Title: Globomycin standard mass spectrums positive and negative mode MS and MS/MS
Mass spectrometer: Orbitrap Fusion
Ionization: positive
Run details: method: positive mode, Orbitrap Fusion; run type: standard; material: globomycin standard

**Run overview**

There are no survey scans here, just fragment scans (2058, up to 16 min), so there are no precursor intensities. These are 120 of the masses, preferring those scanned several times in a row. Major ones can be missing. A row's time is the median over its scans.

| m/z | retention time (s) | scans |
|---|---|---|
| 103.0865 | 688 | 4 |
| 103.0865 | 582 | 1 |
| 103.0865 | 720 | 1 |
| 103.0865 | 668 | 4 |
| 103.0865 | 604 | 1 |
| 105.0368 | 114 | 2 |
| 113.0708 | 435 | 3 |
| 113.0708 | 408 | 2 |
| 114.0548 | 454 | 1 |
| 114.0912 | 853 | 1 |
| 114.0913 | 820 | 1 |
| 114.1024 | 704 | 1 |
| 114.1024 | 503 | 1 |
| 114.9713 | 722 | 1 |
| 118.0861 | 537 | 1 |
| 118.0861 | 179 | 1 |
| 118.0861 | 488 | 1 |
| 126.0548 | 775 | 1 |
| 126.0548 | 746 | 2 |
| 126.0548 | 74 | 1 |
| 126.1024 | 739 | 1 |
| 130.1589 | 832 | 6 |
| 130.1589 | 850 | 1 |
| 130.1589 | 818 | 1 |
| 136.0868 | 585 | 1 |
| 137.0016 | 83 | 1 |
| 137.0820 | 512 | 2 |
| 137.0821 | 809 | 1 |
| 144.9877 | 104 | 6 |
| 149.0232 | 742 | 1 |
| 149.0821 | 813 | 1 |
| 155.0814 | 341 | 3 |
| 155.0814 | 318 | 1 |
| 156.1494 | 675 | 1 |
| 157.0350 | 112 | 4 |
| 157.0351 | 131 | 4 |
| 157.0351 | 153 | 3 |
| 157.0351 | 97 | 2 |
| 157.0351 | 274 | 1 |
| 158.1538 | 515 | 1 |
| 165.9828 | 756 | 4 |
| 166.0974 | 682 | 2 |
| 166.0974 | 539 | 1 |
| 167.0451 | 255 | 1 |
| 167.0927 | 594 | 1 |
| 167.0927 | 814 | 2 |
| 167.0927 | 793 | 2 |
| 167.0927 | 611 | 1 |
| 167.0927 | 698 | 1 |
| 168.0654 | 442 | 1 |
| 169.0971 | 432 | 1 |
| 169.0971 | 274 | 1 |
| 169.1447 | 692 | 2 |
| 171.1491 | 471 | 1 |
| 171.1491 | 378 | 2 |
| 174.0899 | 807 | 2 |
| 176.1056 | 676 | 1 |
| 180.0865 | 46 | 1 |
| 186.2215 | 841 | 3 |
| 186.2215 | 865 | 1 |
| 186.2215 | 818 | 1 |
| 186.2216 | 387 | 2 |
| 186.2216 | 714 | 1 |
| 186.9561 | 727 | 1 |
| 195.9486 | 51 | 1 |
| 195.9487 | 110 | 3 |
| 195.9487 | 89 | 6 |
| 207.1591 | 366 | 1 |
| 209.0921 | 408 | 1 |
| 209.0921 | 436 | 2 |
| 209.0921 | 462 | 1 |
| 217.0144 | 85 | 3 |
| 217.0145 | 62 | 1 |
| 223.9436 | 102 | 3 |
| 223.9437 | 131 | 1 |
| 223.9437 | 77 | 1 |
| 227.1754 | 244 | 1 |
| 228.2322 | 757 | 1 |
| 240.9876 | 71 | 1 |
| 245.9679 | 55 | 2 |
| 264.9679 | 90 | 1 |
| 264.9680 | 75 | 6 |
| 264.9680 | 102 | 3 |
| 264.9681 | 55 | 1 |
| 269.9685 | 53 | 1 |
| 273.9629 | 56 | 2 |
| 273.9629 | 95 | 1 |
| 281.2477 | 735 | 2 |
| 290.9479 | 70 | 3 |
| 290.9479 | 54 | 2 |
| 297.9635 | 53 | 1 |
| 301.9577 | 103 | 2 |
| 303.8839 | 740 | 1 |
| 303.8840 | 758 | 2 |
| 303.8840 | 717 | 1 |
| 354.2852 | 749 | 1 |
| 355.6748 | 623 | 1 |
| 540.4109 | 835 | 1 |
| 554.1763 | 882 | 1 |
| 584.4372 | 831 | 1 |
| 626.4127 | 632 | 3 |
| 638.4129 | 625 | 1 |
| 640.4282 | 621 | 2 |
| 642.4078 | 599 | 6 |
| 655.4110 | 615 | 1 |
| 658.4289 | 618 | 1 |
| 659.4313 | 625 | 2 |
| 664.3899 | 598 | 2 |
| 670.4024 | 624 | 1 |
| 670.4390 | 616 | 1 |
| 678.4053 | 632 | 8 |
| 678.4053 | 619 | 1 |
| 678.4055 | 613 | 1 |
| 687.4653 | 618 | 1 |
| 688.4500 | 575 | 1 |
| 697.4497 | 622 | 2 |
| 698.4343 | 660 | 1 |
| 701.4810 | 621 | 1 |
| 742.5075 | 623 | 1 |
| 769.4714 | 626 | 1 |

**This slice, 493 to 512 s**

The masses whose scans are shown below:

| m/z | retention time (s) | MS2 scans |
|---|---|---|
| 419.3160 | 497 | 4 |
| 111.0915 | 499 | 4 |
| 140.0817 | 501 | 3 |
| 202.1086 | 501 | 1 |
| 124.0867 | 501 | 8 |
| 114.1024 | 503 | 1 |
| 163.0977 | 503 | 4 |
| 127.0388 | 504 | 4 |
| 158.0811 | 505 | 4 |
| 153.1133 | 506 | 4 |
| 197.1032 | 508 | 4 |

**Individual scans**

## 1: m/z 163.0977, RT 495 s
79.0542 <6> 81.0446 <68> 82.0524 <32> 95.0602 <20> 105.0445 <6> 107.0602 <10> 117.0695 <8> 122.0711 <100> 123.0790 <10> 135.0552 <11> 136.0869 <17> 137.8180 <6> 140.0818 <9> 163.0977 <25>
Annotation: Composition C8H11N4+; not identified further.
Annotated peaks:
  79.0542 C6H7+ loss of C2H4N4
  81.0446 C4H5N2+ loss of C4H6N2
  95.0602 C5H7N2+ loss of C3H4N2
  105.0445 C6H5N2+ loss of C2H6N2
  107.0602 C6H7N2+ loss of C2H4N2
  122.0711 C6H8N3+ loss of C2H3N
  123.0790 C6H9N3+•
  136.0869 C7H10N3+ loss of HCN
  163.0977 precursor

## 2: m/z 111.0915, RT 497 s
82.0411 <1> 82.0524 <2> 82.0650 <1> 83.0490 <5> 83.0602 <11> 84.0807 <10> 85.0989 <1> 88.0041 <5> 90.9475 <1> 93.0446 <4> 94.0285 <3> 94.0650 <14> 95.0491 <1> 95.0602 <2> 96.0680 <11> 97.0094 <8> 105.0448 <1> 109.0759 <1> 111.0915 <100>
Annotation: Composition C6H11N2+; not identified further.
Annotated peaks:
  82.0650 C5H8N+ loss of CH3N
  83.0602 C4H7N2+ loss of C2H4
  84.0807 C5H10N+ loss of HCN
  94.0650 C6H8N+ loss of NH3
  95.0602 C5H7N2+ loss of CH4
  111.0915 precursor

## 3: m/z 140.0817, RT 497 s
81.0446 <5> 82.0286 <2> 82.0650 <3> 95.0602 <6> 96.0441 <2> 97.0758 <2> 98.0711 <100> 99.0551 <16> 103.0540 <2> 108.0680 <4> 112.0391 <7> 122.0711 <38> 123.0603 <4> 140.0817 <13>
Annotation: C6H10N3O+; most likely C6H9N3O as [M+H]+. No structure assigned. Likely class: Organonitrogen compounds.
Candidates for C6H9N3O [M+H]+, with the chance of each:
  0.21 N-(2-methylpyrazol-3-yl)acetamide, CC(=O)Nc1ccnn1C
  0.06 4-Amino-5-hydroxymethyl-2-methylpyrimidine, Cc1ncc(CO)c(=N)[nH]1
  0.73 other
Annotated peaks:
  81.0446 C4H5N2+ loss of C2H5NO
  95.0602 C5H7N2+ loss of CH3NO
  98.0711 C4H8N3+ loss of C2H2O
  99.0551 C4H7N2O+ loss of C2H3N
  122.0711 C6H8N3+ loss of H2O
  140.0817 precursor

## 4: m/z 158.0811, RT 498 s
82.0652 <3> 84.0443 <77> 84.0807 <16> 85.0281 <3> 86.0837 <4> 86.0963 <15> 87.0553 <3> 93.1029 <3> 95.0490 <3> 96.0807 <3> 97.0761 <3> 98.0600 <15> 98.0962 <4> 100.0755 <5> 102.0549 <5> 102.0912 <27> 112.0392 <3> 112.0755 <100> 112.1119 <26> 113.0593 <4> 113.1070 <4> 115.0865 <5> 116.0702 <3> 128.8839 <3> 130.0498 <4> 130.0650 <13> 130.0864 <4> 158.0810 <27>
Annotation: Composition C7H12NO3+; not identified further.
Candidates, with the chance of each:
  0.10 2-(ethylamino)pentanedioic acid, CCNC(CCC(=O)O)C(=O)O as [M+H-H2O]+
  0.06 1-ethyl-5-oxopyrrolidine-2-carboxylic acid, CCN1C(=O)CCC1C(=O)O as [M+H]+
  0.84 other
Annotated peaks:
  84.0443 C4H6NO+ loss of C3H6O2
  84.0807 C5H10N+ loss of C2H2O3
  86.0963 C5H12N+ loss of C2O3
  98.0600 C5H8NO+ loss of C2H4O2
  100.0755 C5H10NO+ loss of C2H2O2
  102.0549 C4H8NO2+ loss of C3H4O
  102.0912 C5H12NO+ loss of C2O2
  112.0755 C6H10NO+ loss of CH2O2
  113.0593 C6H9O2+ loss of CH3NO
  130.0498 C5H8NO3+ loss of C2H4
  158.0810 precursor

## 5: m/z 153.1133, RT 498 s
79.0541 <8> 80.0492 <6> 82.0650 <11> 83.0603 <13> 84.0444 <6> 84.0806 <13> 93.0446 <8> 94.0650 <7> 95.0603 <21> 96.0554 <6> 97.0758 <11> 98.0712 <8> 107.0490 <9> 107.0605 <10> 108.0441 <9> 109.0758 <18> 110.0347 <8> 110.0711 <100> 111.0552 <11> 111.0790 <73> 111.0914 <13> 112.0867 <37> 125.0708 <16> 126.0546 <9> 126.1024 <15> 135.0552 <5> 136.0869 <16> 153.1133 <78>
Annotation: Composition C7H13N4+; not identified further.
Annotated peaks:
  80.0492 C5H6N+ loss of C2H7N3
  82.0650 C5H8N+ loss of C2H5N3
  83.0603 C4H7N2+ loss of C3H6N2
  84.0806 C5H10N+ loss of C2H3N3
  93.0446 C5H5N2+ loss of C2H8N2
  94.0650 C6H8N+ loss of CH5N3
  95.0603 C5H7N2+ loss of C2H6N2
  96.0554 C4H6N3+ loss of C3H7N
  97.0758 C5H9N2+ loss of C2H4N2
  98.0712 C4H8N3+ loss of C3H5N
  107.0605 C6H7N2+ loss of CH6N2
  109.0758 C6H9N2+ loss of CH4N2
  110.0711 C5H8N3+ loss of C2H5N
  111.0914 C6H11N2+ loss of CH2N2
  112.0867 C5H10N3+ loss of C2H3N
  126.1024 C6H12N3+ loss of HCN
  136.0869 C7H10N3+ loss of NH3
  153.1133 precursor

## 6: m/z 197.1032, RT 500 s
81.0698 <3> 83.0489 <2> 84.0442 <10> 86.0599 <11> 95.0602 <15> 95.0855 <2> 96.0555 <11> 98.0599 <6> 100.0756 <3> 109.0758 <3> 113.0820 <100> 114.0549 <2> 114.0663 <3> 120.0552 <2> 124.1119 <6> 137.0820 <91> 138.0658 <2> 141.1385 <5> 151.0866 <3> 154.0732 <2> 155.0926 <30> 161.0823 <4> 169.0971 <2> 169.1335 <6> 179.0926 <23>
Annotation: C8H13N4O2+; most likely C8H12N4O2 as [M+H]+. No structure assigned.
Annotated peaks:
  84.0442 C4H6NO+
  86.0599 C4H8NO+
  95.0602 C5H7N2+
  96.0555 C4H6N3+
  98.0599 C5H8NO+ loss of C3H5N3O
  113.0820 C4H9N4+ loss of C4H4O2
  137.0820 C6H9N4+ loss of C2H4O2
  155.0926 C6H11N4O+ loss of C2H2O
  179.0926 C8H11N4O+ loss of H2O

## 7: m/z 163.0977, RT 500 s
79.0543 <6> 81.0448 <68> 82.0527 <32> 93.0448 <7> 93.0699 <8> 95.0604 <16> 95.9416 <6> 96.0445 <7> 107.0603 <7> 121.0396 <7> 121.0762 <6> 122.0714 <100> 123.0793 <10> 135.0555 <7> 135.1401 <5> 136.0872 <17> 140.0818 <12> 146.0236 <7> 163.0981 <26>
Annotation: Composition C8H11N4+; not identified further.
Annotated peaks:
  79.0543 C6H7+ loss of C2H4N4
  81.0448 C4H5N2+ loss of C4H6N2
  93.0448 C5H5N2+ loss of C3H6N2
  95.0604 C5H7N2+ loss of C3H4N2
  107.0603 C6H7N2+ loss of C2H4N2
  121.0762 C7H9N2+ loss of CH2N2
  122.0714 C6H8N3+ loss of C2H3N
  123.0793 C6H9N3+•
  136.0872 C7H10N3+ loss of HCN
  163.0981 precursor

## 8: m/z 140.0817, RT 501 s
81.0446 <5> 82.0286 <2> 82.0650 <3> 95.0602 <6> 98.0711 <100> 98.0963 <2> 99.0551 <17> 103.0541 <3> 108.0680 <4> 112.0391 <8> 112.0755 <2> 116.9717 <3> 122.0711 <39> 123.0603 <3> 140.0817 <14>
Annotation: C6H10N3O+; most likely C6H9N3O as [M+H]+. No structure assigned. Likely class: Organonitrogen compounds.
Candidates for C6H9N3O [M+H]+, with the chance of each:
  0.21 N-(2-methylpyrazol-3-yl)acetamide, CC(=O)Nc1ccnn1C
  0.06 4-Amino-5-hydroxymethyl-2-methylpyrimidine, Cc1ncc(CO)c(=N)[nH]1
  0.73 other
Annotated peaks:
  81.0446 C4H5N2+ loss of C2H5NO
  95.0602 C5H7N2+ loss of CH3NO
  98.0711 C4H8N3+ loss of C2H2O
  99.0551 C4H7N2O+ loss of C2H3N
  122.0711 C6H8N3+ loss of H2O
  140.0817 precursor

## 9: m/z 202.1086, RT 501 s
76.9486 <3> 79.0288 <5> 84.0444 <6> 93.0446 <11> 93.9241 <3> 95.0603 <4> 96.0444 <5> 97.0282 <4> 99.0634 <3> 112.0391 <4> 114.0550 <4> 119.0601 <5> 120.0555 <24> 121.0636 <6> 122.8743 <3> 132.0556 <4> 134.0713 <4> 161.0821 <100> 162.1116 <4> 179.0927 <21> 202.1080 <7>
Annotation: Composition C10H12N5+; not identified further.
Annotated peaks:
  79.0288 C4H3N2+
  93.0446 C5H5N2+
  119.0601 C7H7N2+ loss of C3H5N3
  120.0555 C6H6N3+ loss of C4H6N2
  132.0556 C7H6N3+ loss of C3H6N2
  161.0821 C8H9N4+ loss of C2H3N
  202.1080 precursor

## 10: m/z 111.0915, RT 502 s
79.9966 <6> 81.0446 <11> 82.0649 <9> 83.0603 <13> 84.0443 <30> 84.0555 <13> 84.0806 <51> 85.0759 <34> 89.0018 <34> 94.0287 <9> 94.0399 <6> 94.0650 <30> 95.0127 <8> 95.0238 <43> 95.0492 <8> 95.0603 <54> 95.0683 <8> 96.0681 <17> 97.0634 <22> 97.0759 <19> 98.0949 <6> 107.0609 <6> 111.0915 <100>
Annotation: Tentative composition C6H11N2+.
Annotated peaks:
  81.0446 C4H5N2+ loss of C2H6
  82.0649 C5H8N+ loss of CH3N
  83.0603 C4H7N2+ loss of C2H4
  84.0806 C5H10N+ loss of HCN
  85.0759 C4H9N2+ loss of C2H2
  94.0650 C6H8N+ loss of NH3
  95.0603 C5H7N2+ loss of CH4
  97.0759 C5H9N2+ loss of CH2
  111.0915 precursor

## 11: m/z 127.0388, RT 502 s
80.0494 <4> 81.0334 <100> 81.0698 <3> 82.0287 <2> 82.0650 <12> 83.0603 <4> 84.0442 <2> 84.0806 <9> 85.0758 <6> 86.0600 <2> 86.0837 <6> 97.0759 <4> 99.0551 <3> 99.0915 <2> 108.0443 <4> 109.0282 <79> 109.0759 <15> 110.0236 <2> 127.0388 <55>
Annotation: Composition C6H7O3+; not identified further. Likely class: Phenols.
Annotated peaks:
  81.0334 C5H5O+ loss of CH2O2
  109.0282 C6H5O2+ loss of H2O
  127.0388 precursor

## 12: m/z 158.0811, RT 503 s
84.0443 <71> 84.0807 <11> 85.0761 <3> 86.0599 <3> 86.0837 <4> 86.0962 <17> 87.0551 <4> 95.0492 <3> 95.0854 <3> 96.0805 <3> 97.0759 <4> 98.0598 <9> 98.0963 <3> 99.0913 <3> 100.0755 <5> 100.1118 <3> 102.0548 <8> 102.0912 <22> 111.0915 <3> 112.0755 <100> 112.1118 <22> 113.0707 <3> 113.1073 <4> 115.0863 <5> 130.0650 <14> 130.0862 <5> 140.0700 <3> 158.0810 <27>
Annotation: Composition C7H12NO3+; not identified further.
Candidates, with the chance of each:
  0.10 2-(ethylamino)pentanedioic acid, CCNC(CCC(=O)O)C(=O)O as [M+H-H2O]+
  0.06 1-ethyl-5-oxopyrrolidine-2-carboxylic acid, CCN1C(=O)CCC1C(=O)O as [M+H]+
  0.84 other
Annotated peaks:
  84.0443 C4H6NO+ loss of C3H6O2
  84.0807 C5H10N+ loss of C2H2O3
  86.0962 C5H12N+ loss of C2O3
  98.0598 C5H8NO+ loss of C2H4O2
  100.0755 C5H10NO+ loss of C2H2O2
  102.0548 C4H8NO2+ loss of C3H4O
  102.0912 C5H12NO+ loss of C2O2
  112.0755 C6H10NO+ loss of CH2O2
  130.0862 C6H12NO2+ loss of CO
  158.0810 precursor

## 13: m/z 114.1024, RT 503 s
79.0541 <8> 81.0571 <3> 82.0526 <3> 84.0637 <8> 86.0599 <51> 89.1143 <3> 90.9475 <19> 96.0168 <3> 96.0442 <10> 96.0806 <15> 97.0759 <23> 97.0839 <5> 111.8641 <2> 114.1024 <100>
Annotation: C5H12N3+; most likely C5H11N3 as [M+H]+. No structure assigned.

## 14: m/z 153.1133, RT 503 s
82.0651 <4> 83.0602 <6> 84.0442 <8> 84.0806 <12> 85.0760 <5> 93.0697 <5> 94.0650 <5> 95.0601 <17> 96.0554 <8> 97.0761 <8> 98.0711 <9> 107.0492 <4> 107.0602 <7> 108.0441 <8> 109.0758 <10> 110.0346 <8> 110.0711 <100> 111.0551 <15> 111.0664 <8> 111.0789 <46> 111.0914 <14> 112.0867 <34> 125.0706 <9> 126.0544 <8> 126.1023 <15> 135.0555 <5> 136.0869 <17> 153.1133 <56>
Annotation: Composition C7H13N4+; not identified further.
Annotated peaks:
  82.0651 C5H8N+ loss of C2H5N3
  83.0602 C4H7N2+ loss of C3H6N2
  84.0806 C5H10N+ loss of C2H3N3
  85.0760 C4H9N2+ loss of C3H4N2
  94.0650 C6H8N+ loss of CH5N3
  95.0601 C5H7N2+ loss of C2H6N2
  96.0554 C4H6N3+ loss of C3H7N
  97.0761 C5H9N2+ loss of C2H4N2
  98.0711 C4H8N3+ loss of C3H5N
  107.0602 C6H7N2+ loss of CH6N2
  109.0758 C6H9N2+ loss of CH4N2
  110.0711 C5H8N3+ loss of C2H5N
  111.0664 C4H7N4+ loss of C3H6
  111.0914 C6H11N2+ loss of CH2N2
  112.0867 C5H10N3+ loss of C2H3N
  126.1023 C6H12N3+ loss of HCN
  136.0869 C7H10N3+ loss of NH3
  153.1133 precursor

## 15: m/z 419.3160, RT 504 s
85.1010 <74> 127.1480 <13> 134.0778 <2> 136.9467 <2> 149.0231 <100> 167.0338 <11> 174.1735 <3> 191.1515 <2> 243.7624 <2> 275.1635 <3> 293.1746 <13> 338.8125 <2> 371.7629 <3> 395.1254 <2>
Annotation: Likely Diisononyl phthalate, CC(C)CCCCCCOC(=O)c1ccccc1C(=O)OCCCCCCC(C)C or a close isomer (C26H42O4, [M+H]+). Likely class: Benzene and substituted derivatives.
Candidates for C26H42O4 [M+H]+, with the chance of each:
  0.36 Diisononyl phthalate, CC(C)CCCCCCOC(=O)c1ccccc1C(=O)OCCCCCCC(C)C
  0.08 Bis(3,5,5-trimethylhexyl) phthalate, CC(CCOC(=O)c1ccccc1C(=O)OCCC(C)CC(C)(C)C)CC(C)(C)C
  0.56 other
Annotated peaks:
  85.1010 C6H13+
  127.1480 C9H19+
  149.0231 C8H5O3+
  167.0338 C8H7O4+
  293.1746 C17H25O4+

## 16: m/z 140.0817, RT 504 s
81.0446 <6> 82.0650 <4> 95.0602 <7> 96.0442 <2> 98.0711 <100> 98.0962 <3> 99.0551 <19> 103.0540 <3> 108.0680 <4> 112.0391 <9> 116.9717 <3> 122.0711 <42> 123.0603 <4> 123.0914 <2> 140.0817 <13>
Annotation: C6H10N3O+; most likely C6H9N3O as [M+H]+. No structure assigned. Likely class: Organonitrogen compounds.
Candidates for C6H9N3O [M+H]+, with the chance of each:
  0.21 N-(2-methylpyrazol-3-yl)acetamide, CC(=O)Nc1ccnn1C
  0.06 4-Amino-5-hydroxymethyl-2-methylpyrimidine, Cc1ncc(CO)c(=N)[nH]1
  0.73 other
Annotated peaks:
  81.0446 C4H5N2+ loss of C2H5NO
  95.0602 C5H7N2+ loss of CH3NO
  98.0711 C4H8N3+ loss of C2H2O
  99.0551 C4H7N2O+ loss of C2H3N
  122.0711 C6H8N3+ loss of H2O
  140.0817 precursor

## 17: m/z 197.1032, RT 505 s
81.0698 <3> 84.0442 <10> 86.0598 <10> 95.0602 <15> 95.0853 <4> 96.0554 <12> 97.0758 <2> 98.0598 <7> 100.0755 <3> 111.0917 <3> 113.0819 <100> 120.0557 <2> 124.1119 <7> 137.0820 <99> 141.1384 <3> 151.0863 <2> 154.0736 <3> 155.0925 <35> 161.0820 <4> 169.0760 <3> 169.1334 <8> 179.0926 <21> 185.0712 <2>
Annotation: C8H13N4O2+; most likely C8H12N4O2 as [M+H]+. No structure assigned.
Annotated peaks:
  84.0442 C4H6NO+
  86.0598 C4H8NO+
  95.0602 C5H7N2+
  96.0554 C4H6N3+
  98.0598 C5H8NO+ loss of C3H5N3O
  113.0819 C4H9N4+ loss of C4H4O2
  137.0820 C6H9N4+ loss of C2H4O2
  155.0925 C6H11N4O+ loss of C2H2O
  179.0926 C8H11N4O+ loss of H2O

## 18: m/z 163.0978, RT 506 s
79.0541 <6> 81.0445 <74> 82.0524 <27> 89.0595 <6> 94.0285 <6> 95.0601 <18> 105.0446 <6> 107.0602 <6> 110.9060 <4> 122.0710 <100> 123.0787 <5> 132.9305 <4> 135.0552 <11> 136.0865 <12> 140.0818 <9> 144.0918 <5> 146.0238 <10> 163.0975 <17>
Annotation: Composition C8H11N4+; not identified further.
Annotated peaks:
  79.0541 C6H7+ loss of C2H4N4
  81.0445 C4H5N2+ loss of C4H6N2
  95.0601 C5H7N2+ loss of C3H4N2
  105.0446 C6H5N2+ loss of C2H6N2
  107.0602 C6H7N2+ loss of C2H4N2
  122.0710 C6H8N3+ loss of C2H3N
  136.0865 C7H10N3+ loss of HCN
  163.0975 precursor

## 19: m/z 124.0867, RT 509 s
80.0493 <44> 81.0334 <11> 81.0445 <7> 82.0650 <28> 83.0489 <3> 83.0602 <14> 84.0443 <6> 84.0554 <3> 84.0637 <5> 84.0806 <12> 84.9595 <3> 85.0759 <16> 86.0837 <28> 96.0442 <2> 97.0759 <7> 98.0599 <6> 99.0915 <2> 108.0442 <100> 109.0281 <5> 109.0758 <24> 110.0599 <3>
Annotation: Composition C6H10N3+; not identified further.

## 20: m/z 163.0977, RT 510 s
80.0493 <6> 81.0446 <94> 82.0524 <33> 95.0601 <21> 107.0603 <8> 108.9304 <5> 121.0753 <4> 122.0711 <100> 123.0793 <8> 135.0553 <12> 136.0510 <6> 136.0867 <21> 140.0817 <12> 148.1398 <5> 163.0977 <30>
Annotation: Composition C8H11N4+; not identified further.
Annotated peaks:
  80.0493 C5H6N+ loss of C3H5N3
  81.0446 C4H5N2+ loss of C4H6N2
  95.0601 C5H7N2+ loss of C3H4N2
  107.0603 C6H7N2+ loss of C2H4N2
  121.0753 C7H9N2+ loss of CH2N2
  122.0711 C6H8N3+ loss of C2H3N
  136.0867 C7H10N3+ loss of HCN
  163.0977 precursor

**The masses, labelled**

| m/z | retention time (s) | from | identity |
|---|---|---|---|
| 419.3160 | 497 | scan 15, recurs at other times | likely Diisononyl phthalate or an isomer, C26H42O4 [M+H]+, usually a lab contaminant (perhaps background, or a peak's tail) |
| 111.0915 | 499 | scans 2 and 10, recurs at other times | C6H11N2+ (perhaps background, or a peak's tail) |
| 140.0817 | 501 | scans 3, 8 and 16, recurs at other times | probably C6H9N3O [M+H]+ (perhaps background, or a peak's tail) |
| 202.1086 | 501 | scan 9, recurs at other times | C10H12N5+ (perhaps background, or a peak's tail) |
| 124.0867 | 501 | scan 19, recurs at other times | probably C6H10N3+ (perhaps background, or a peak's tail) |
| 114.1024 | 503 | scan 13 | probably C5H11N3 [M+H]+ |
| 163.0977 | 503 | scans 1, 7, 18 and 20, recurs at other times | C8H11N4+ (perhaps background, or a peak's tail) |
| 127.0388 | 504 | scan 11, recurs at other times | C6H7O3+ (perhaps background, or a peak's tail) |
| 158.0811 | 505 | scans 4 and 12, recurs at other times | C7H12NO3+ (perhaps background, or a peak's tail) |
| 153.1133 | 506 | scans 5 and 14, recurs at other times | C7H13N4+ (perhaps background, or a peak's tail) |
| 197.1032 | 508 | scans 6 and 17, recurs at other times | probably C8H12N4O2 [M+H]+ (perhaps background, or a peak's tail) |